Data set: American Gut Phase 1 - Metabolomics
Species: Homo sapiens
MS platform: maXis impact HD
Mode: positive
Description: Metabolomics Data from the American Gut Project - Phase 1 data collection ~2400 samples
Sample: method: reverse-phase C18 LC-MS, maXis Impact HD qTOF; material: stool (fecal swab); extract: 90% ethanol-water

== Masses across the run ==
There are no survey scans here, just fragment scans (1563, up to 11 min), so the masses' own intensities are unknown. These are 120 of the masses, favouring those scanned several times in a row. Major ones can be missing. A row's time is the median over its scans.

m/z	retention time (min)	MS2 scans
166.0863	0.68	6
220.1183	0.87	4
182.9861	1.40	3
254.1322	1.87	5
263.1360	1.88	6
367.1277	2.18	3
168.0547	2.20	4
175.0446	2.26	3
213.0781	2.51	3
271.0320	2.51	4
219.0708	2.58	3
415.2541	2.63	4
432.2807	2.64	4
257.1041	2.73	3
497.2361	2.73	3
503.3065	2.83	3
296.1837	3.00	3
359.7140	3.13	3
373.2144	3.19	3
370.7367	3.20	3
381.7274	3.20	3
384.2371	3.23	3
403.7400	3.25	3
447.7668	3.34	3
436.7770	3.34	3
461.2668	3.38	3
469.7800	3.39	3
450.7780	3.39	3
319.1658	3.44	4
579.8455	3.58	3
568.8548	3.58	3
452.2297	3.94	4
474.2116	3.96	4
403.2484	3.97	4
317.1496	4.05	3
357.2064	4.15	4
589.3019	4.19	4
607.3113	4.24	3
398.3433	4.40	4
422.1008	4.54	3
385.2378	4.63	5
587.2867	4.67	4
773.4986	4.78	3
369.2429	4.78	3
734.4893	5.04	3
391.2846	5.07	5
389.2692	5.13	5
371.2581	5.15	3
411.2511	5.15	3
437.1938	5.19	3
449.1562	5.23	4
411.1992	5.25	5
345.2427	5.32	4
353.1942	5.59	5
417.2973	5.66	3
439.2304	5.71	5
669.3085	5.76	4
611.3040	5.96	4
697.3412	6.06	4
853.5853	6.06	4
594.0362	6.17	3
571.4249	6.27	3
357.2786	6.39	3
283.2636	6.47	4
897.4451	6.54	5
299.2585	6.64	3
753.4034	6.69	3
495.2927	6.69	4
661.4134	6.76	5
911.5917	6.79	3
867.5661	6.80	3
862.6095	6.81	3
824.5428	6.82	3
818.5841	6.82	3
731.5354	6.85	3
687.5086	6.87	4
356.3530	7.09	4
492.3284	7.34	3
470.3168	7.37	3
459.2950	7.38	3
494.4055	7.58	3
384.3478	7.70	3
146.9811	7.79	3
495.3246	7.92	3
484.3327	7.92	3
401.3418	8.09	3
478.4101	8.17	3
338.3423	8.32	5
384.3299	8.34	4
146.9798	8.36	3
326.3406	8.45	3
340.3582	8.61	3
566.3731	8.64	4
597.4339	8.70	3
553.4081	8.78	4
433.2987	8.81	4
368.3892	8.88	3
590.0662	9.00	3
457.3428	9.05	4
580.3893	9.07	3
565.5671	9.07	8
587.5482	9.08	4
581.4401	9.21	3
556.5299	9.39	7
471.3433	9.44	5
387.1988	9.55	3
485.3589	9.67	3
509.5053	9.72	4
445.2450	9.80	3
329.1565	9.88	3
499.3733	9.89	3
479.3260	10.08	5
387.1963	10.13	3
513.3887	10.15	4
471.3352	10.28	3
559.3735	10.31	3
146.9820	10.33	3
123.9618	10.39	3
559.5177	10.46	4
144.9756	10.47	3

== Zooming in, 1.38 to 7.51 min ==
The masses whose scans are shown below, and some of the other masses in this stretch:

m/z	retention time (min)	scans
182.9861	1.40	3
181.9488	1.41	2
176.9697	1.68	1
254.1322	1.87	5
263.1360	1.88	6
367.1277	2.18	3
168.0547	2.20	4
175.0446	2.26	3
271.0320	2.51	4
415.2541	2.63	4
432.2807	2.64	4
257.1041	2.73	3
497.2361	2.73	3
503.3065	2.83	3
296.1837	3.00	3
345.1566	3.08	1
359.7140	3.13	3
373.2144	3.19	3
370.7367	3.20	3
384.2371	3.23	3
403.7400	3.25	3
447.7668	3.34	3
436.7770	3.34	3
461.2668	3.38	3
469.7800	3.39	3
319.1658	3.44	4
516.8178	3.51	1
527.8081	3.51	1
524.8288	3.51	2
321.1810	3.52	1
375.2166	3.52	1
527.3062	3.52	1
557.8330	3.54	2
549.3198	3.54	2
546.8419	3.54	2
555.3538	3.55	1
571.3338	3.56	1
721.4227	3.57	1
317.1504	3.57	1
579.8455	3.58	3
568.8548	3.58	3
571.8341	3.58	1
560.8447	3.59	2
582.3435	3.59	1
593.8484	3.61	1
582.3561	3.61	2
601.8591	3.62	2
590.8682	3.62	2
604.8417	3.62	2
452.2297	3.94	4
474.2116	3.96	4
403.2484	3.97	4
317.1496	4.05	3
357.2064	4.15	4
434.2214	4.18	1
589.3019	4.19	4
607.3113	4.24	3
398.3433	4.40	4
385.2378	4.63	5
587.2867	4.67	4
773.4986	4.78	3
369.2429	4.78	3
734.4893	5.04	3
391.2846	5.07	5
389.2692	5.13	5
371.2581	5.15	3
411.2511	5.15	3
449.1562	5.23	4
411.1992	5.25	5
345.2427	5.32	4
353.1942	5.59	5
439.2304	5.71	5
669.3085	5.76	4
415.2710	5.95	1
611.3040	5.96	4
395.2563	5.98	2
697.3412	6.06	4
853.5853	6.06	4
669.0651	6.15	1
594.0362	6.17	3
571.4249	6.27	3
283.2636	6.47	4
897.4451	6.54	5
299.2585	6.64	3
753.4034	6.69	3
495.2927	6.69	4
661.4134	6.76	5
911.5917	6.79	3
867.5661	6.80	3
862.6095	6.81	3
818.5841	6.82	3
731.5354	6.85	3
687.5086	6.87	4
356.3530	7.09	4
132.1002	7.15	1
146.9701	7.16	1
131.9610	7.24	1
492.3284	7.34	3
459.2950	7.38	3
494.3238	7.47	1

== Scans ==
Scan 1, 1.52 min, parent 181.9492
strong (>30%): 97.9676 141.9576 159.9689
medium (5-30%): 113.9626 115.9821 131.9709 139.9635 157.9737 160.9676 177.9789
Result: Reads as inorganic or metal-containing ion.

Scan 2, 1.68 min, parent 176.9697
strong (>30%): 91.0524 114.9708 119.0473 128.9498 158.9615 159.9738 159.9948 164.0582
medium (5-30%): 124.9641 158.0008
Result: Reads as inorganic or metal-containing ion.

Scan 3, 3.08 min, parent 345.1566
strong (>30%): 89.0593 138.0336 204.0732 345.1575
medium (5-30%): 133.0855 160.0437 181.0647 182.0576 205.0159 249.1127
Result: Tentative composition C20H22N2NaO2+. Another ion of the same compound would help confirm this.

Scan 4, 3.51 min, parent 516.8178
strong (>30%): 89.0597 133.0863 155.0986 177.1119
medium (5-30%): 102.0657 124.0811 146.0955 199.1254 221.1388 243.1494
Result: Small ions: 146.0955 C10H12N+, 133.0863 C6H13O3+, 102.0657 C3H8N3O+, 89.0597 C4H9O2+. Formula: undetermined. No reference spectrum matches.

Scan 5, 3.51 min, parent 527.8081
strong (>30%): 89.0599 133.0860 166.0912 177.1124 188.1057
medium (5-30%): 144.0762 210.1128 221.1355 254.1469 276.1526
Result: Small ions: 144.0762 C5H10N3O2+, 133.0860 C6H13O3+, 89.0599 C4H9O2+. Formula: undetermined. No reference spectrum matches.

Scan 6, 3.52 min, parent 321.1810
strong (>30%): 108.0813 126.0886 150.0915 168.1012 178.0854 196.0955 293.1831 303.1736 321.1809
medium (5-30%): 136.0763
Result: C17H25N2O4+; most likely C17H24N2O4 as [M+H]+. No structure assigned.
Peak formulas, by exact mass: 321.1809 C17H25N2O4+ precursor; 196.0955 C10H14NO3+; 178.0854 C10H12NO2+; 168.1012 C9H14NO2+; 150.0915 C9H12NO+; 136.0763 C8H10NO+; 108.0813 C7H10N+

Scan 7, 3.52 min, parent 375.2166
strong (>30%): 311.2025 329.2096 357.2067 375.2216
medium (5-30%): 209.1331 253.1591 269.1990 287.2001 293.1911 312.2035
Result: C22H31O5+; most likely C22H30O5 as [M+H]+. No structure assigned.
Peak formulas, by exact mass: 357.2067 C22H29O4+ (loss of H2O); 329.2096 C21H29O3+ (loss of CH2O2); 293.1911 C21H25O+; 287.2001 C19H27O2+ (loss of C3H4O3); 253.1591 C18H21O+; 209.1331 C16H17+

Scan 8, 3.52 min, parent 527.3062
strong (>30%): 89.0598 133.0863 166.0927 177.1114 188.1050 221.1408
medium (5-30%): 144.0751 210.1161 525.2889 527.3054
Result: Tentative composition C24H47O12+. A better scan would help confirm this.
Peak formulas, by exact mass: 527.3054 C24H47O12+ precursor; 177.1114 C8H17O4+; 133.0863 C6H13O3+; 89.0598 C4H9O2+

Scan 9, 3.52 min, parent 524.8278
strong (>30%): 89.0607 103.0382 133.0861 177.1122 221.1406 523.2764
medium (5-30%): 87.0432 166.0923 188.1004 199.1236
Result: Small ions: 133.0861 C6H13O3+, 103.0382 C4H7O3+, 87.0432 C4H7O2+. Formula: undetermined. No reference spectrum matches.

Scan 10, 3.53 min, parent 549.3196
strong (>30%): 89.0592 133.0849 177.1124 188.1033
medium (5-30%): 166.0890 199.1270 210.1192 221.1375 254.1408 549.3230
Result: Small ions: 89.0592 C4H9O2+. Formula candidates: C26H49N2O8S+, score 0.14. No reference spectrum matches.

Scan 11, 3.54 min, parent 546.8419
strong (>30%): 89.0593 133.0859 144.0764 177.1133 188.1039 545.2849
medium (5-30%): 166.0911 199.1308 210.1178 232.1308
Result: Small ions: 133.0859 C6H13O3+, 89.0593 C4H9O2+. Formula: undetermined. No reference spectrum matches.

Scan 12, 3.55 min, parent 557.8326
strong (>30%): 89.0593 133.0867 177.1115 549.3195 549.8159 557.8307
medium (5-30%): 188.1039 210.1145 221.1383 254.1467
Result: Small ions: 133.0867 C6H13O3+, 89.0593 C4H9O2+. Formula: undetermined. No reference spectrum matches.

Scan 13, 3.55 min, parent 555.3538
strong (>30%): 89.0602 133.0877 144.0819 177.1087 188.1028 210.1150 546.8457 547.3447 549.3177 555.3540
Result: Tentative composition C30H51O9+. A better scan would help confirm this. Much of the strong signal is not assigned to this ion.

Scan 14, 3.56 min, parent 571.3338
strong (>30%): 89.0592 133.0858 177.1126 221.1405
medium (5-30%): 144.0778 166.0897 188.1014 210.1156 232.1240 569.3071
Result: Small ions: 89.0592 C4H9O2+. Formula: undetermined. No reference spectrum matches.

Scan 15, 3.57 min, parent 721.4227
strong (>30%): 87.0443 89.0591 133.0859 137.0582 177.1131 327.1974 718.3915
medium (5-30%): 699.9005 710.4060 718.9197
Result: Small ions: 133.0859 C6H13O3+, 89.0591 C4H9O2+, 87.0443 C4H7O2+. Formula: undetermined. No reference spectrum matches.

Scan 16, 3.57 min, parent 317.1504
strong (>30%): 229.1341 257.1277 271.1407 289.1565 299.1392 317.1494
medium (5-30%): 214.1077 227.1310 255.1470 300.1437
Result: C17H21N2O4+; most likely C17H20N2O4 as [M+H]+. No structure assigned.
Peak formulas, by exact mass: 317.1494 C17H21N2O4+ precursor; 299.1392 C17H19N2O3+ (loss of H2O); 257.1277 C15H17N2O2+ (loss of C2H4O2); 229.1341 C14H17N2O+ (loss of C3H4O3); 227.1310 C15H17NO+•; 214.1077 C10H16NO4+

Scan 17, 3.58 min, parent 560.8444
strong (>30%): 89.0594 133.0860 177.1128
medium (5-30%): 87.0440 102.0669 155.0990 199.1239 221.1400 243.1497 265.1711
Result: Small ions: 133.0860 C6H13O3+, 89.0594 C4H9O2+, 87.0440 C4H7O2+. Formula: undetermined. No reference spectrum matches.

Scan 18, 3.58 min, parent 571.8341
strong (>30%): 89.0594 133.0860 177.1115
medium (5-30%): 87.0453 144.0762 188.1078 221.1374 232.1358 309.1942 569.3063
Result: Small ions: 144.0762 C5H10N3O2+, 133.0860 C6H13O3+, 89.0594 C4H9O2+. Formula: undetermined. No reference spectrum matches.

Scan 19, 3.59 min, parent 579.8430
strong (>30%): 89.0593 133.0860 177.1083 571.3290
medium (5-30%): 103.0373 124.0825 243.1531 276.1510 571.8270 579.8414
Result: Small ions: 133.0860 C6H13O3+, 89.0593 C4H9O2+. Formula: undetermined. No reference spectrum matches.

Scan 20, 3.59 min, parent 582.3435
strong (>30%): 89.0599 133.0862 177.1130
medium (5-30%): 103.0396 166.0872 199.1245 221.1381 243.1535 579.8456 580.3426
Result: Small ions: 133.0862 C6H13O3+, 103.0396 C4H7O3+, 89.0599 C4H9O2+. Formula: undetermined. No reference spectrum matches.

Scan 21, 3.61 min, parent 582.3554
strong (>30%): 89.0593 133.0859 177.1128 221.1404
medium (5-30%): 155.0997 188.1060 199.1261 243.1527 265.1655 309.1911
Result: Small ions: 133.0859 C6H13O3+, 89.0593 C4H9O2+. Formula: undetermined. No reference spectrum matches.

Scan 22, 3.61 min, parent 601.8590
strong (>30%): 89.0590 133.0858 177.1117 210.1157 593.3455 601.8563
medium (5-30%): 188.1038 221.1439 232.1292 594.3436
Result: Small ions: 89.0590 C4H9O2+. Formula: undetermined. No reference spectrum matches.

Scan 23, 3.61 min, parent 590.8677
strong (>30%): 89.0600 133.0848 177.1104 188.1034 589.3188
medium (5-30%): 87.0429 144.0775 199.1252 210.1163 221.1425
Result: Small ions: 89.0600 C4H9O2+, 87.0429 C4H7O2+. Formula: undetermined. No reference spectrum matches.

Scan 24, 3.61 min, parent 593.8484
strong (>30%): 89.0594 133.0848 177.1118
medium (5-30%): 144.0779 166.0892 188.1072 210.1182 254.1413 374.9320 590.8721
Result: Small ions: 89.0594 C4H9O2+. Formula: undetermined. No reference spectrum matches.

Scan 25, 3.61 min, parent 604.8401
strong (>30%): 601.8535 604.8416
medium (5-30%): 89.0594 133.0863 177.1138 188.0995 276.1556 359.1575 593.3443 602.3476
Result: Small ions: 133.0863 C6H13O3+, 89.0594 C4H9O2+. Formula: undetermined. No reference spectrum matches.

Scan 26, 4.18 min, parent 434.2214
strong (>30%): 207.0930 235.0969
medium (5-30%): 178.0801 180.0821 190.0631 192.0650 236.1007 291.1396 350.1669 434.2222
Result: Tentative composition C24H28N5O3+. A better scan would help confirm this.
Chance of each structure for C24H29N5O4 [M+H-H2O]+: Valeryl-4-hydroxyvalsartan, CC(O)CCC(=O)N(Cc1ccc(-c2ccccc2-c2nn[nH]n2)cc1)C(C(=O)O)C(C)C (0.23); none of these (0.77)
Peak formulas, by exact mass: 434.2222 C24H28N5O3+ precursor; 235.0969 C14H11N4+; 192.0650 C10H10NO3+; 190.0631 C11H10O3+•

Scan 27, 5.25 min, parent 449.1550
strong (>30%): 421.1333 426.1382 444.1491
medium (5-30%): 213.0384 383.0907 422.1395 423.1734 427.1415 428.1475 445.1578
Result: Formula: undetermined. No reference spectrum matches.

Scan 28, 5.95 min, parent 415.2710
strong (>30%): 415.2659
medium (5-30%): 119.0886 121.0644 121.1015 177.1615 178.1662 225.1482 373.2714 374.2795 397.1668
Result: Small ions: 121.1015 C9H13+. Formula: undetermined. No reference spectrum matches.

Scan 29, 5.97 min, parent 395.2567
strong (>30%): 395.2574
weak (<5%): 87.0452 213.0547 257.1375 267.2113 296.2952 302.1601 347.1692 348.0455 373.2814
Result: The ion is C24H36NaO3+. Another ion of the same compound would help confirm this.

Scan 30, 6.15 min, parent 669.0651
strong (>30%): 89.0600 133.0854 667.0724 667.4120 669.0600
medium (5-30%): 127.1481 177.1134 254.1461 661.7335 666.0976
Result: Small ions: 127.1481 C9H19+, 89.0600 C4H9O2+. Formula: undetermined. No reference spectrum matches.

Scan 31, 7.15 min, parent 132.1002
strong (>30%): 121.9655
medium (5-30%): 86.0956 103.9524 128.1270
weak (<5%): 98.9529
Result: Losses from the precursor: CH2O2 to 86.0956. Small ions: 86.0956 C5H12N+. Formula: undetermined. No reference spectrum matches.

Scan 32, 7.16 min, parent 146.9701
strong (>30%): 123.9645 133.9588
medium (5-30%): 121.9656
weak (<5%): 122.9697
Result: Reads as inorganic or metal-containing ion.

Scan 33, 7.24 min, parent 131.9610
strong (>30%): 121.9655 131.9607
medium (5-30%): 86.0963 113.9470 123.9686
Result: Reads as inorganic or metal-containing ion. A better scan would help confirm this.

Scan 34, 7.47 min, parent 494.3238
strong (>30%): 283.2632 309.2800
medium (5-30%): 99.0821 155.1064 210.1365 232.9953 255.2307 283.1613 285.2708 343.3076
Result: Tentative composition C24H49NO7P+.
Peak formulas, by exact mass: 309.2800 C20H37O2+; 283.2632 C18H35O2+; 255.2307 C16H31O2+; 155.1064 C9H15O2+

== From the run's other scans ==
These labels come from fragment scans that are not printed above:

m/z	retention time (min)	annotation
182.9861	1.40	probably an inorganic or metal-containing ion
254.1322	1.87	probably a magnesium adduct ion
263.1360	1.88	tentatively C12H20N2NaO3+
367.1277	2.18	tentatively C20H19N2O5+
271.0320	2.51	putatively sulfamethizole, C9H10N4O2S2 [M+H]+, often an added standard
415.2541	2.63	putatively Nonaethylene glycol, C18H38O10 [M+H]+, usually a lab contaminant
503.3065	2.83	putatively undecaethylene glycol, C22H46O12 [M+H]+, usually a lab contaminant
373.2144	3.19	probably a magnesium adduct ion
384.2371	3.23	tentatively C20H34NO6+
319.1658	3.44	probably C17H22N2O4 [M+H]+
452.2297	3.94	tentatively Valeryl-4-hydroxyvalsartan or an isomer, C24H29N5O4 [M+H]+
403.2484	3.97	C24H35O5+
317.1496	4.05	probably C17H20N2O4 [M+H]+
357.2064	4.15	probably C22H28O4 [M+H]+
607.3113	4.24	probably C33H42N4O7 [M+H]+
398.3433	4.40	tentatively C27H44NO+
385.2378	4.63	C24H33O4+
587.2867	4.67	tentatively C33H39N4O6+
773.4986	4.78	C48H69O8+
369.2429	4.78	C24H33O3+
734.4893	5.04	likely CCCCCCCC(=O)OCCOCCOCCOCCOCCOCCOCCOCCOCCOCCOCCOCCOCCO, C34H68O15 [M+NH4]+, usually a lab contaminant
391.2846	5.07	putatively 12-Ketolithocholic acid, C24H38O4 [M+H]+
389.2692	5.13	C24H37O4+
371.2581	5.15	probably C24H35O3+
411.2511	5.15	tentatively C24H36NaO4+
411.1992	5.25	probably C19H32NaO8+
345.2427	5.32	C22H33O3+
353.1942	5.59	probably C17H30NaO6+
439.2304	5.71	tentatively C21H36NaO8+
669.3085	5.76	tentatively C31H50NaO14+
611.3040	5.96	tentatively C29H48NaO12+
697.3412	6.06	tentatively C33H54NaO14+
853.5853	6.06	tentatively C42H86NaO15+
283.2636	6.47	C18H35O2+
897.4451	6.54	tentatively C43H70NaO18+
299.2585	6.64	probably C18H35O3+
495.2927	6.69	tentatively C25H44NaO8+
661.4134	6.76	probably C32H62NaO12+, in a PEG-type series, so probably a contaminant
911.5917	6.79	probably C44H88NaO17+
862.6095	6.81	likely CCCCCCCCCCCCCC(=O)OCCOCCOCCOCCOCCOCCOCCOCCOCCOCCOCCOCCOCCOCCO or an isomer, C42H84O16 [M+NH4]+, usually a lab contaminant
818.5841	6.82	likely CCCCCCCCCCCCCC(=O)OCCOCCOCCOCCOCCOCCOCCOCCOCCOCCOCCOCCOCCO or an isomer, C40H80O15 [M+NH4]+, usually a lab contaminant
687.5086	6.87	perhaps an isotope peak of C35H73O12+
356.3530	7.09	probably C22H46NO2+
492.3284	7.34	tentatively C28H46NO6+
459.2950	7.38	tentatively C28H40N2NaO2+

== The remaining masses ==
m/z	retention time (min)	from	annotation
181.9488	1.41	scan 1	probably an inorganic or metal-containing ion
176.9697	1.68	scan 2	probably an inorganic or metal-containing ion
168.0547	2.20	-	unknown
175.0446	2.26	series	likely an ethoxylated polymer, in a series 44.026 Da apart in neutral mass
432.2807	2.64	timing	probably [M+NH4]+ of the molecule that gives 415.2541 (putatively Nonaethylene glycol), usually a lab contaminant
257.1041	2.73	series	likely an ethoxylated polymer, in a series 44.026 Da apart in neutral mass
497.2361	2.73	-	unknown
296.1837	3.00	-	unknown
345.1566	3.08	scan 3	tentatively C20H22N2NaO2+
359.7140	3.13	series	likely an ethoxylated polymer, in a series 44.026 Da apart in neutral mass
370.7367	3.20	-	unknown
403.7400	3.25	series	likely an ethoxylated polymer, in a series 44.026 Da apart in neutral mass
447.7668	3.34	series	likely an ethoxylated polymer, in a series 44.026 Da apart in neutral mass
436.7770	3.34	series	likely an ethoxylated polymer, in a series 44.026 Da apart in neutral mass
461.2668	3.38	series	likely an ethoxylated polymer, in a series 44.026 Da apart in neutral mass
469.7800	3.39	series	likely an ethoxylated polymer, in a series 44.026 Da apart in neutral mass
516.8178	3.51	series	likely an ethoxylated polymer, in a series 44.026 Da apart in neutral mass
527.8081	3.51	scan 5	unknown
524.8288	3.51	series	likely an ethoxylated polymer, in a series 44.026 Da apart in neutral mass
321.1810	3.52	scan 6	probably C17H24N2O4 [M+H]+
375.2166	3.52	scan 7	probably C22H30O5 [M+H]+
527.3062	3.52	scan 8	tentatively C24H47O12+, in a PEG-type series, so probably a contaminant
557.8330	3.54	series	likely an ethoxylated polymer, in a series 44.026 Da apart in neutral mass
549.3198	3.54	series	likely an ethoxylated polymer, in a series 44.026 Da apart in neutral mass
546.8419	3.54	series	likely an ethoxylated polymer, in a series 44.026 Da apart in neutral mass
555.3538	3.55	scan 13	tentatively C30H51O9+ (the spectrum may be mixed)
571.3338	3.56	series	likely an ethoxylated polymer, in a series 44.026 Da apart in neutral mass
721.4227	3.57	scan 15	unknown
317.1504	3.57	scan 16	probably C17H20N2O4 [M+H]+
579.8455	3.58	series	likely an ethoxylated polymer, in a series 44.026 Da apart in neutral mass
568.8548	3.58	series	likely an ethoxylated polymer, in a series 44.026 Da apart in neutral mass
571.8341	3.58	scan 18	unknown
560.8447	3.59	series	likely an ethoxylated polymer, in a series 44.026 Da apart in neutral mass
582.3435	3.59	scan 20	unknown
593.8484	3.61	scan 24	unknown
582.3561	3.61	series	likely an ethoxylated polymer, in a series 44.026 Da apart in neutral mass
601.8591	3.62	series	likely an ethoxylated polymer, in a series 44.026 Da apart in neutral mass
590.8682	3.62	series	likely an ethoxylated polymer, in a series 44.026 Da apart in neutral mass
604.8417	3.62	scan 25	unknown
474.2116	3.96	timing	probably [M+Na]+ of the molecule that gives 452.2297 (tentatively Valeryl-4-hydroxyvalsartan or an isomer)
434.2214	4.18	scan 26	tentatively C24H28N5O3+
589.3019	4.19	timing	probably [M+H-H2O]+ of the molecule that gives 607.3113 (C33H42N4O7)
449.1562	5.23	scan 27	unknown
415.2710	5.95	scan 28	unknown
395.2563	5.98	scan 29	probably C24H36NaO3+
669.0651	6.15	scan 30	unknown
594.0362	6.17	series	likely an ethoxylated polymer, in a series 44.026 Da apart in neutral mass
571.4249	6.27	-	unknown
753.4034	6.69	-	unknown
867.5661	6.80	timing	probably [M+Na]+ of the molecule that gives 862.6095 (C42H84O16), usually a lab contaminant
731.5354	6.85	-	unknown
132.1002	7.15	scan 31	unknown
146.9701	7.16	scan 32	probably an inorganic or metal-containing ion
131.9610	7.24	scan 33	probably an inorganic or metal-containing ion
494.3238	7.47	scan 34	tentatively C24H49NO7P+

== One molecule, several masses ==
- At 2.63 min, 2 masses probably come from one molecule, putatively Nonaethylene glycol (C18H38O10), usually a lab contaminant: 415.2541 [M+H]+ and 432.2807 [M+NH4]+.
- At 3.94 min, 2 masses probably come from one molecule, tentatively Valeryl-4-hydroxyvalsartan or an isomer (C24H29N5O4): 452.2297 [M+H]+ and 474.2116 [M+Na]+.
- At 4.24 min, 2 masses probably come from one molecule, C33H42N4O7: 607.3113 [M+H]+ and 589.3019 [M+H-H2O]+.
- At 6.81 min, 2 masses probably come from one molecule, likely CCCCCCCCCCCCCC(=O)OCCOCCOCCOCCOCCOCCOCCOCCOCCOCCOCCOCCOCCOCCO or an isomer (C42H84O16), usually a lab contaminant: 862.6095 [M+NH4]+ and 867.5661 [M+Na]+.